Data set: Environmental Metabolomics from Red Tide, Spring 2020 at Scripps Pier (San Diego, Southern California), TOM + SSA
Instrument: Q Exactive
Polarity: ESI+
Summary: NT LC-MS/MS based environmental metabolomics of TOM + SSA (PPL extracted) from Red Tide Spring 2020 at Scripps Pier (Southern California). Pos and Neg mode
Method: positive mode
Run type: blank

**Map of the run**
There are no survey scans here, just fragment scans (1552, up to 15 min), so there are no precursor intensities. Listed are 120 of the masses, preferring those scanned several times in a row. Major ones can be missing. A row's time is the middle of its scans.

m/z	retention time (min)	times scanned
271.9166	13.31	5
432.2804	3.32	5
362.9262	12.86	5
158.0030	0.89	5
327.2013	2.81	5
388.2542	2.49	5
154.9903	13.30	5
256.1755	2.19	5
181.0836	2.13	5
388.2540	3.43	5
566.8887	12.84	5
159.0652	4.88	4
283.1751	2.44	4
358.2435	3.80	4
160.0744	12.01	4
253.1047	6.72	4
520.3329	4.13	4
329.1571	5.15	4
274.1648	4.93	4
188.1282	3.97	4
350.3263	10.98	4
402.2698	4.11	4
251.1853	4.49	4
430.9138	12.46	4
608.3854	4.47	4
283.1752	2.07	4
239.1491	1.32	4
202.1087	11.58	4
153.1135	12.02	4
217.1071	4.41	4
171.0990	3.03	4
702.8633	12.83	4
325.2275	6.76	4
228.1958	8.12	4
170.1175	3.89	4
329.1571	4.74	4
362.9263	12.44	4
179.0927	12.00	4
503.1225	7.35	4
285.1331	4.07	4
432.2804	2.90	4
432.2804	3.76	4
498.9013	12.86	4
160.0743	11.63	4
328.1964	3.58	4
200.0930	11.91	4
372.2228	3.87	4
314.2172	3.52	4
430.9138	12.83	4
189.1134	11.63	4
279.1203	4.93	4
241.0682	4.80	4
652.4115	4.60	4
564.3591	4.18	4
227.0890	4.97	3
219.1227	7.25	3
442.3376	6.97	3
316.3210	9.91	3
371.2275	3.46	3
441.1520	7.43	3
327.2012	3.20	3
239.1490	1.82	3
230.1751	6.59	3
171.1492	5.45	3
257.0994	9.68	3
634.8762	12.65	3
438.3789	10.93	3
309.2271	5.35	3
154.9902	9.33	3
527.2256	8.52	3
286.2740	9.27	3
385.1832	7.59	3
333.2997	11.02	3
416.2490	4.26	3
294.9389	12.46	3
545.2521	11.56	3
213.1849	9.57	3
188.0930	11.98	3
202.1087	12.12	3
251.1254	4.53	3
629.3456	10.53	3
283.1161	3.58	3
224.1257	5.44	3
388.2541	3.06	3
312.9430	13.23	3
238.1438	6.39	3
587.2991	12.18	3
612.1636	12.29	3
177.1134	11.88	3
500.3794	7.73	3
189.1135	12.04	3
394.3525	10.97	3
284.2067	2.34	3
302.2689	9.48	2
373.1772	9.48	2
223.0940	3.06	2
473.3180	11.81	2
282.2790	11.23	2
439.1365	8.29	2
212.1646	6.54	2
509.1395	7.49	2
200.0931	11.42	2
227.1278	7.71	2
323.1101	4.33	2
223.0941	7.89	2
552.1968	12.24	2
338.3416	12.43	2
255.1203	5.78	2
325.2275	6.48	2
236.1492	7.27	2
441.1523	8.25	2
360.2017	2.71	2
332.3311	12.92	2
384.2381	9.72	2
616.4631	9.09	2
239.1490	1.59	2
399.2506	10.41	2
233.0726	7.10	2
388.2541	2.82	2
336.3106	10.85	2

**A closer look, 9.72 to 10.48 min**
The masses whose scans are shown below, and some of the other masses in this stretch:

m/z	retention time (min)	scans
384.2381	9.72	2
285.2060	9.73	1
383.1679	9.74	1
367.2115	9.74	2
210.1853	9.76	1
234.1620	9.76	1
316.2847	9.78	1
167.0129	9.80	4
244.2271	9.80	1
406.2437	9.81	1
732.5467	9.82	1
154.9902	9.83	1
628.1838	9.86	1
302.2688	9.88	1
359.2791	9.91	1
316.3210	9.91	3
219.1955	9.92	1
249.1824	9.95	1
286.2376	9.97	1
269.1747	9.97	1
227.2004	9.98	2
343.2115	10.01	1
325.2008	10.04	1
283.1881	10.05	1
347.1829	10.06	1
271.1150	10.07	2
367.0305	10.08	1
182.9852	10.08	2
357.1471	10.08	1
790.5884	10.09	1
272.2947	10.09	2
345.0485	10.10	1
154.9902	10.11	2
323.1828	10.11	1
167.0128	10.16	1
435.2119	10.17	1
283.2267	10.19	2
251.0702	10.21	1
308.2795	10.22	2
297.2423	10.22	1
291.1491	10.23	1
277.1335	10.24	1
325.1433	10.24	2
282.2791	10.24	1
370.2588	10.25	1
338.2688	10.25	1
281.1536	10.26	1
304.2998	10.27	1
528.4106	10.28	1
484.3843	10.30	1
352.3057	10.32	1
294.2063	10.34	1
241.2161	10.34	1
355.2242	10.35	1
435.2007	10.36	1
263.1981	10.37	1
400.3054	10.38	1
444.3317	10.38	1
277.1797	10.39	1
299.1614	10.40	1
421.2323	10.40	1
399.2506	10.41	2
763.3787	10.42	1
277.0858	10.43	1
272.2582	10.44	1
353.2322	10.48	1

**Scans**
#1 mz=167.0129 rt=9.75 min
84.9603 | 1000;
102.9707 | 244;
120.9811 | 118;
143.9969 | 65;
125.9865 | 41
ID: Reads as inorganic or metal-containing ion. (p = 0.80)

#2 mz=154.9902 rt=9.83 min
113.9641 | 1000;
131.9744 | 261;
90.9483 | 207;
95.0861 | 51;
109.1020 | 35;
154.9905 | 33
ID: Likely iron adduct ion: FeC4H7N2O+. (p = 0.92)

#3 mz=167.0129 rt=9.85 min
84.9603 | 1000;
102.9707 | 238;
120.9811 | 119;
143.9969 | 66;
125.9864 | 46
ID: Reads as inorganic or metal-containing ion. (p = 0.80)

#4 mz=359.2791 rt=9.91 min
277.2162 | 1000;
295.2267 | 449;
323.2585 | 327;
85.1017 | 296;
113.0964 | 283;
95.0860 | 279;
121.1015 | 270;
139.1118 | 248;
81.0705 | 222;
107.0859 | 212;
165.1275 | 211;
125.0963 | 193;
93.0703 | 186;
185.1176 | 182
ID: A weak lead: FA 18:1;O3 ethyl ester, C20H38O5, [M+H]+. (p = 0.51).
Annotated peaks: 81.0705 = C6H9+ | 85.1017 = C6H13+ | 93.0703 = C7H9+ | 95.0860 = C7H11+ | 107.0859 = C8H11+ | 113.0964 = C7H13O+ | 121.1015 = C9H13+ | 125.0963 = C8H13O+ | 139.1118 = C9H15O+ | 165.1275 = C11H17O+ | 185.1176 = C10H17O3+ | 277.2162 = C18H29O2+ | 295.2267 = C18H31O3+ | 323.2585 = C20H35O3+ (2 H2O lost)

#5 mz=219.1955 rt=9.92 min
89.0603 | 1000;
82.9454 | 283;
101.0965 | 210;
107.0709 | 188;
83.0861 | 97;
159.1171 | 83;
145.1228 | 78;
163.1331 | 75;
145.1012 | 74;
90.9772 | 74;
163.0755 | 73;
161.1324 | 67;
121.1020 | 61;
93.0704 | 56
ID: Tentatively 1-[2-(2-butoxyethoxy)ethoxy]butane, CCCCOCCOCCOCCCC (C12H26O3, [M+H]+). (p = 0.63).
Annotated peaks: 83.0861 = C6H11+ | 93.0704 = C7H9+ | 101.0965 = C6H13O+ | 107.0709 = C4H11O3+ | 121.1020 = C9H13+ | 145.1228 = C8H17O2+ (C4H10O lost) | 163.1331 = C8H19O3+ (C4H8 lost)
Possible structures for C12H26O3 [M+H]+ (probability): 1-[2-(2-butoxyethoxy)ethoxy]butane, CCCCOCCOCCOCCCC 0.63 | other 0.37

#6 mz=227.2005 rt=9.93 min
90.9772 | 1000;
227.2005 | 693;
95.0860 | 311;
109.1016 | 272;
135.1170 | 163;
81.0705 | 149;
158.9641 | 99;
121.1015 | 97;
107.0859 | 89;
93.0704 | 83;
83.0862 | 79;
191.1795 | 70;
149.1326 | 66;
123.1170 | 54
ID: Likely formula C14H26O2 ([M+H]+, ion C14H27O2+).

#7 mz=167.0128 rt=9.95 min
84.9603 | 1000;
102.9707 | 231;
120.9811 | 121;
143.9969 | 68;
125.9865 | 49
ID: Reads as inorganic or metal-containing ion. (p = 0.80)

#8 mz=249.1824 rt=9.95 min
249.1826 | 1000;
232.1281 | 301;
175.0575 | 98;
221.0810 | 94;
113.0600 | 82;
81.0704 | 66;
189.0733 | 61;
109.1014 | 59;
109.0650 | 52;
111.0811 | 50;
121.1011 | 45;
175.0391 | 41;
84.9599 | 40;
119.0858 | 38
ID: Comes out with scan 6, and together they fit one molecule, C14H26O2, as [M+H]+ there and [M+Na]+ here. The ion is then C14H26NaO2+.

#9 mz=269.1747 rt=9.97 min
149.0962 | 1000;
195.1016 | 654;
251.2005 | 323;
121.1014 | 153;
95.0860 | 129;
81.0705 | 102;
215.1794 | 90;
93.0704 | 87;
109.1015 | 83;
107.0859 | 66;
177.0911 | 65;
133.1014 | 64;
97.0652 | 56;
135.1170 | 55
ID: Likely formula C15H24O4 ([M+H]+, ion C15H25O4+). (p = 0.77).
Annotated peaks: 81.0705 = C6H9+ | 93.0704 = C7H9+ | 95.0860 = C7H11+ | 97.0652 = C6H9O+ | 107.0859 = C8H11+ | 109.1015 = C8H13+ | 121.1014 = C9H13+ | 133.1014 = C10H13+ | 135.1170 = C10H15+ | 149.0962 = C10H13O+ | 195.1016 = C11H15O3+ (C4H10O lost)

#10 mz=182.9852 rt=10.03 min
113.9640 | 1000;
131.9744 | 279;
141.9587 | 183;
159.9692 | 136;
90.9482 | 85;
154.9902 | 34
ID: Reads as inorganic or metal-containing ion. (p = 0.80)

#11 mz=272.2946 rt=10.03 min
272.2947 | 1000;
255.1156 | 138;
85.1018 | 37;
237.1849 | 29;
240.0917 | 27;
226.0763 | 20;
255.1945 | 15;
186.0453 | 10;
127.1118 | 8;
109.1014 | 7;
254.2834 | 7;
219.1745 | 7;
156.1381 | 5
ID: Low-mass fragments fit 85.1018 C6H13+.

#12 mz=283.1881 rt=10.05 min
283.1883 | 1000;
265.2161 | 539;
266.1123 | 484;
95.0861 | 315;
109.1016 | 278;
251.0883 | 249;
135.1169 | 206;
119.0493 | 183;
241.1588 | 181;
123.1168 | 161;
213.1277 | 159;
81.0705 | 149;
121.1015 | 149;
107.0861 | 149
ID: Best ion formula, uncertain: C14H28NaO4+. This scan alone may not settle the call.

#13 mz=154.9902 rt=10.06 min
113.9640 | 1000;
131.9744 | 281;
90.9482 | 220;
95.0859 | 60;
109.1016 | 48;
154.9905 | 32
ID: Likely iron adduct ion: FeC4H7N2O+. (p = 0.92)

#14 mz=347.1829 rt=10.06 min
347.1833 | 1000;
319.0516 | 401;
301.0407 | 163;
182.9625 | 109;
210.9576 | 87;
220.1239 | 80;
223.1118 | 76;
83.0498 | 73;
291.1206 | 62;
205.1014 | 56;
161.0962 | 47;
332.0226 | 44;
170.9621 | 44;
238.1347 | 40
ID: Best ion formula, uncertain: C18H28NaO5+. This scan alone may not settle the call.

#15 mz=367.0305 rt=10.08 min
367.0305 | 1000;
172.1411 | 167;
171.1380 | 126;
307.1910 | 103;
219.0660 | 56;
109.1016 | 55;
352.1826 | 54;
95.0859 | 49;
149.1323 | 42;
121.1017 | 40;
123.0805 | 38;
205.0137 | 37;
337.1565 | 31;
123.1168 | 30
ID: Best ion formula, uncertain: C18H17BrNaO2+. Another ion of the same compound would help confirm this.

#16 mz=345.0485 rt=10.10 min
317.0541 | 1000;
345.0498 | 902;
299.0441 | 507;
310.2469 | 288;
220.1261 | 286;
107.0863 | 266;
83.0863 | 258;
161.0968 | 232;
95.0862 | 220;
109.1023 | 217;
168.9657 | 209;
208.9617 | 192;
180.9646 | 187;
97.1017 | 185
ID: Best ion formula, uncertain: C18H18BrO2+. (p = 0.81).
Annotated peaks: 83.0863 = C6H11+ | 95.0862 = C7H11+ | 97.1017 = C7H13+ | 107.0863 = C8H11+ | 109.1023 = C8H13+ | 161.0968 = C11H13O+ | 168.9657 = C7H6Br+ | 180.9646 = C8H6Br+ | 220.1261 = C17H16+• | 299.0441 = C17H16Br+ (CH2O2 lost) | 317.0541 = C17H18BrO+ (CO lost) | 345.0498 = precursor

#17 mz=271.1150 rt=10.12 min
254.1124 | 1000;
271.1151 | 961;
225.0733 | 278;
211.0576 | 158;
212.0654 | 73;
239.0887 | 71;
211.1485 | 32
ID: Neutral losses: C2H6O to 225.0733.

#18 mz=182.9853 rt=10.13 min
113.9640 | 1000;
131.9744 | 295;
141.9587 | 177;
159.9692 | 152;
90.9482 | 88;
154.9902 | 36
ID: Reads as inorganic or metal-containing ion. (p = 0.80)

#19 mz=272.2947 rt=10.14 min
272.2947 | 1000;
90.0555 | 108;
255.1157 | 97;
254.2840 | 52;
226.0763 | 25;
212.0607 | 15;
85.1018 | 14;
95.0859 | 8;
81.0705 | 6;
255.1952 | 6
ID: Best ion formula, uncertain: C17H38NO+.

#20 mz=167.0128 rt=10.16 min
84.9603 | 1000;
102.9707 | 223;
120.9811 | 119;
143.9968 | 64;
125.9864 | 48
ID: Reads as inorganic or metal-containing ion. (p = 0.80)

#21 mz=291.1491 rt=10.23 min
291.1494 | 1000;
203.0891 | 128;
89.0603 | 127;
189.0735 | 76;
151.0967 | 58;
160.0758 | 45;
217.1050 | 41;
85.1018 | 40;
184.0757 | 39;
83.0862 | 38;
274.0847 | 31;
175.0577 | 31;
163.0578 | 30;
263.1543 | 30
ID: Neutral losses: CO to 263.1543. Low-mass fragments fit 160.0758 C10H10NO+, 89.0603 C4H9O2+, 85.1018 C6H13+, 83.0862 C6H11+. Commonly read as 89.0603 (polyethylene glycol unit), though other structures fit.

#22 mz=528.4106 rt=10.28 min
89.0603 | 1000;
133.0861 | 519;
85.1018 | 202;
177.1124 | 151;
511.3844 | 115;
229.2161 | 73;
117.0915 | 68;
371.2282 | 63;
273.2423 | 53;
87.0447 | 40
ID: Tentatively CCCCCCCCCCOCCOCCOCCOCCOCCOCCOCCOCCO or a related isomer (C26H54O9, [M+NH4]+). (p = 0.70).
Annotated peaks: 85.1018 = C6H13+ | 87.0447 = C4H7O2+ | 89.0603 = C4H9O2+ | 117.0915 = C6H13O2+ | 133.0861 = C6H13O3+ | 177.1124 = C8H17O4+ | 229.2161 = C14H29O2+ | 273.2423 = C16H33O3+ | 371.2282 = C16H35O9+ | 511.3844 = C26H55O9+ (NH3 lost)

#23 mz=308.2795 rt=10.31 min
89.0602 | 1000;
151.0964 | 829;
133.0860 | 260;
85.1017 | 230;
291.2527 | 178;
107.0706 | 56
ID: Tentatively 2-[2-(2-decoxyethoxy)ethoxy]ethanol, CCCCCCCCCCOCCOCCOCCO or a related isomer (C16H34O4, [M+NH4]+). (p = 0.56). Class: Organooxygen compounds.
Annotated peaks: 85.1017 = C6H13+ | 107.0706 = C4H11O3+ | 151.0964 = C6H15O4+

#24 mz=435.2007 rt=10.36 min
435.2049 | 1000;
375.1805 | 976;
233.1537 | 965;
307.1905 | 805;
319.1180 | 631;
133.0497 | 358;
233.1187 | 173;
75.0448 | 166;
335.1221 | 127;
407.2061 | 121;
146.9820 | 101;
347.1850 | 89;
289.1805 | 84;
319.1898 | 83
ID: Neutral losses: CO to 407.2061, C2H4O2 to 375.1805. Low-mass fragments fit 133.0497 C5H9O4+.

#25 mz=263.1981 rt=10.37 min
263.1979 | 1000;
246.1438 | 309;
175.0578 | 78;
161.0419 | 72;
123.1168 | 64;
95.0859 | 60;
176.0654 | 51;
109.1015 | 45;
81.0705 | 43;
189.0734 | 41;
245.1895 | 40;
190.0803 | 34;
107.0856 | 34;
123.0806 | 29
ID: Composition C15H28NaO2+; not identified further. Another ion of the same compound would help confirm this.

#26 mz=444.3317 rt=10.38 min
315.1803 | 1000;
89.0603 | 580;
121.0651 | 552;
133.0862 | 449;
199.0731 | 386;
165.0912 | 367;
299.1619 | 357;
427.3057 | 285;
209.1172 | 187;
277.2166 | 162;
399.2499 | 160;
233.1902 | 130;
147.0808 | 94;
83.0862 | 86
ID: Tentatively CC(C)(C)CC(C)(C)c1ccc(OCCOCCOCCOCCOCCO)cc1 or a related isomer (C24H42O6, [M+NH4]+). (p = 0.52).
Annotated peaks: 83.0862 = C6H11+ | 121.0651 = C8H9O+ | 147.0808 = C10H11O+ | 165.0912 = C10H13O2+ | 209.1172 = C12H17O3+ | 233.1902 = C16H25O+ | 315.1803 = C16H27O6+ | 427.3057 = C24H43O6+ (NH3 lost)
Possible structures for C24H42O6 [M+NH4]+ (probability): CC(C)(C)CC(C)(C)c1ccc(OCCOCCOCCOCCOCCO)cc1 0.35 | other 0.65

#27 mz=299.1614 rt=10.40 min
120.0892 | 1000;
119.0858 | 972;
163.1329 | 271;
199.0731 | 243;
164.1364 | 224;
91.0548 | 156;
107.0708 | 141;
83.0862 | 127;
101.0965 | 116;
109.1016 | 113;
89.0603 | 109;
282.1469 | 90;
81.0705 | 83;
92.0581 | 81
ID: Composition C17H24NaO3+; not identified further. Another ion of the same compound would help confirm this. (p = 0.94).
Annotated peaks: 81.0705 = C6H9+ | 83.0862 = C6H11+ | 91.0548 = C7H7+ | 101.0965 = C6H13O+ | 107.0708 = C4H11O3+ | 109.1016 = C8H13+ | 119.0858 = C9H11+ | 163.1329 = C8H19O3+ | 199.0731 = C11H12NaO2+

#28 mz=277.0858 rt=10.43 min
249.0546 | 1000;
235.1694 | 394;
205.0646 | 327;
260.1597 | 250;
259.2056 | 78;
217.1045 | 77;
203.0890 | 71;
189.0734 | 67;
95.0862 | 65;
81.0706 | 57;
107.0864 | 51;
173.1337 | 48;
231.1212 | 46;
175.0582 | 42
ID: Neutral losses: C2H4 to 249.0546. Low-mass fragments fit 95.0862 C7H11+, 81.0706 C6H9+.

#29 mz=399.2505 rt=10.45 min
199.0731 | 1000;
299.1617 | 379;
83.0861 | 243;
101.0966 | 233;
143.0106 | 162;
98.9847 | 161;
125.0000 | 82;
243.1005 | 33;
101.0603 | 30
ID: Likely Tri(butoxyethyl)phosphate, CCCCOCCOP(=O)(OCCOCCCC)OCCOCCCC (C18H39O7P, [M+H]+). (p = 0.90).
Annotated peaks: 83.0861 = C6H11+ | 98.9847 = H4O4P+ | 101.0966 = C6H13O+ from *CCOCCCC | 125.0000 = C2H6O4P+ | 143.0106 = C2H8O5P+ | 199.0731 = C6H16O5P+ | 299.1617 = C12H28O6P+ from *OP(=O)(OCCOCCCC)OCCOCCCC
Possible structures for C18H39O7P [M+H]+ (probability): Tri(butoxyethyl)phosphate, CCCCOCCOP(=O)(OCCOCCCC)OCCOCCCC 0.90 | other 0.10

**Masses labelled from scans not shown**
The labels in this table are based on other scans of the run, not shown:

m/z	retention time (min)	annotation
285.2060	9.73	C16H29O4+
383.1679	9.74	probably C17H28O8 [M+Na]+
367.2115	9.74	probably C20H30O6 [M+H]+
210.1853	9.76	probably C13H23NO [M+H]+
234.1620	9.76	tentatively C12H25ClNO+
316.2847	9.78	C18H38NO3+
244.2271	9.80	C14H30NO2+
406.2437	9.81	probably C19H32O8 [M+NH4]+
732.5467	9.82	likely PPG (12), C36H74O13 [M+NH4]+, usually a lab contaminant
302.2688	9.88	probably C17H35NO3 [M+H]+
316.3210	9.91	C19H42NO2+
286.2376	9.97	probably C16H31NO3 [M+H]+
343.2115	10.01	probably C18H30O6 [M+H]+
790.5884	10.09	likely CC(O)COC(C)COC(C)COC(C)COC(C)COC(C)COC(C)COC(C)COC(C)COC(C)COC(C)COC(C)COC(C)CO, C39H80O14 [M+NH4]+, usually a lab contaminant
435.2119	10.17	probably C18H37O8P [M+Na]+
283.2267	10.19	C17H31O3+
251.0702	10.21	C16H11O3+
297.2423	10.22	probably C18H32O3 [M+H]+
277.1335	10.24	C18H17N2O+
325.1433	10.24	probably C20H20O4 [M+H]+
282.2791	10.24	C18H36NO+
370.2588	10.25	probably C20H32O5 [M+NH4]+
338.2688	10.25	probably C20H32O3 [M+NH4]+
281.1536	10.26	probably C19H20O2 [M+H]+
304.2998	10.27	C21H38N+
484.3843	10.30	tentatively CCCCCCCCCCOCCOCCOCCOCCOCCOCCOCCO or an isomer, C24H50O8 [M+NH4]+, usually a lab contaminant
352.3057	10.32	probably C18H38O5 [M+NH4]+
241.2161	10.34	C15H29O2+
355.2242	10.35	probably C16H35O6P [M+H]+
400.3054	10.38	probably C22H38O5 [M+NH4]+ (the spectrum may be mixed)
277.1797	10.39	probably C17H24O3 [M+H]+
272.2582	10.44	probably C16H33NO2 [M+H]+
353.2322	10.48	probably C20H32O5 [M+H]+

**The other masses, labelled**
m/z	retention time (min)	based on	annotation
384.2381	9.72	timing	probably [M+NH4]+ of the molecule that gives 367.2115 (C20H30O6)
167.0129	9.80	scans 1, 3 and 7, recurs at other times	probably an inorganic or metal-containing ion (perhaps background, or a peak's tail)
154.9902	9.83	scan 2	probably an iron adduct ion
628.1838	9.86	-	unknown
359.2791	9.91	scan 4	tentatively FA 18:1;O3 ethyl ester, C20H38O5 [M+H]+
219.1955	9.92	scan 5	tentatively 1-[2-(2-butoxyethoxy)ethoxy]butane, C12H26O3 [M+H]+, usually a lab contaminant
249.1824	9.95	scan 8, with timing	probably [M+Na]+ of the molecule that gives 227.2004 (C14H26O2)
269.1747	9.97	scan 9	probably C15H24O4 [M+H]+
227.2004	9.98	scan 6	probably C14H26O2 [M+H]+
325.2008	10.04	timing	probably [M+H-H2O]+ of the molecule that gives 343.2115 (C18H30O6)
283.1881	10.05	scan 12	tentatively C14H28NaO4+
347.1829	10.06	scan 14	tentatively C18H28NaO5+
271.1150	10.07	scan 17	unknown
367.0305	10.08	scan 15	tentatively C18H17BrNaO2+
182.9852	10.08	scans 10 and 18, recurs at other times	probably an inorganic or metal-containing ion (perhaps background, or a peak's tail)
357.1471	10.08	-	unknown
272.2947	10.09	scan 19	tentatively C17H38NO+
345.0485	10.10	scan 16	tentatively C18H18BrO2+
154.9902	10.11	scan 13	probably an iron adduct ion
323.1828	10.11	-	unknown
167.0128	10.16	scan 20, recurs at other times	probably an inorganic or metal-containing ion (perhaps background, or a peak's tail)
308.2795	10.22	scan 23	tentatively 2-[2-(2-decoxyethoxy)ethoxy]ethanol or an isomer, C16H34O4 [M+NH4]+, usually a lab contaminant
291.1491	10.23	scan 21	unknown
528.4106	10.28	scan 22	tentatively CCCCCCCCCCOCCOCCOCCOCCOCCOCCOCCOCCO or an isomer, C26H54O9 [M+NH4]+, usually a lab contaminant
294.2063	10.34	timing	probably [M+NH4]+ of the molecule that gives 277.1797 (C17H24O3)
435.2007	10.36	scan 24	unknown
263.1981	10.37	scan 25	probably C15H28NaO2+
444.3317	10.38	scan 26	tentatively CC(C)(C)CC(C)(C)c1ccc(OCCOCCOCCOCCOCCO)cc1 or an isomer, C24H42O6 [M+NH4]+, usually a lab contaminant
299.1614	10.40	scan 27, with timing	probably [M+Na]+ of the molecule that gives 277.1797 (C17H24O3)
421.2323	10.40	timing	probably [M+Na]+ of the molecule that gives 399.2506 (likely Tri(butoxyethyl)phosphate), usually a lab contaminant
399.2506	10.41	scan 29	likely Tri(butoxyethyl)phosphate, C18H39O7P [M+H]+, usually a lab contaminant
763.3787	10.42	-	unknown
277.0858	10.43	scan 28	unknown

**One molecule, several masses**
- At 9.74 min, 2 masses probably come from one molecule, C20H30O6: 367.2115 [M+H]+ and 384.2381 [M+NH4]+.
- At 9.98 min, 2 masses probably come from one molecule, C14H26O2: 227.2004 [M+H]+ and 249.1824 [M+Na]+.
- At 10.01 min, 2 masses probably come from one molecule, C18H30O6: 343.2115 [M+H]+ and 325.2008 [M+H-H2O]+.
- At 10.39 min, 3 masses probably come from one molecule, C17H24O3: 277.1797 [M+H]+, 299.1614 [M+Na]+ and 294.2063 [M+NH4]+.
- At 10.41 min, 2 masses probably come from one molecule, likely Tri(butoxyethyl)phosphate (C18H39O7P), usually a lab contaminant: 399.2506 [M+H]+ and 421.2323 [M+Na]+.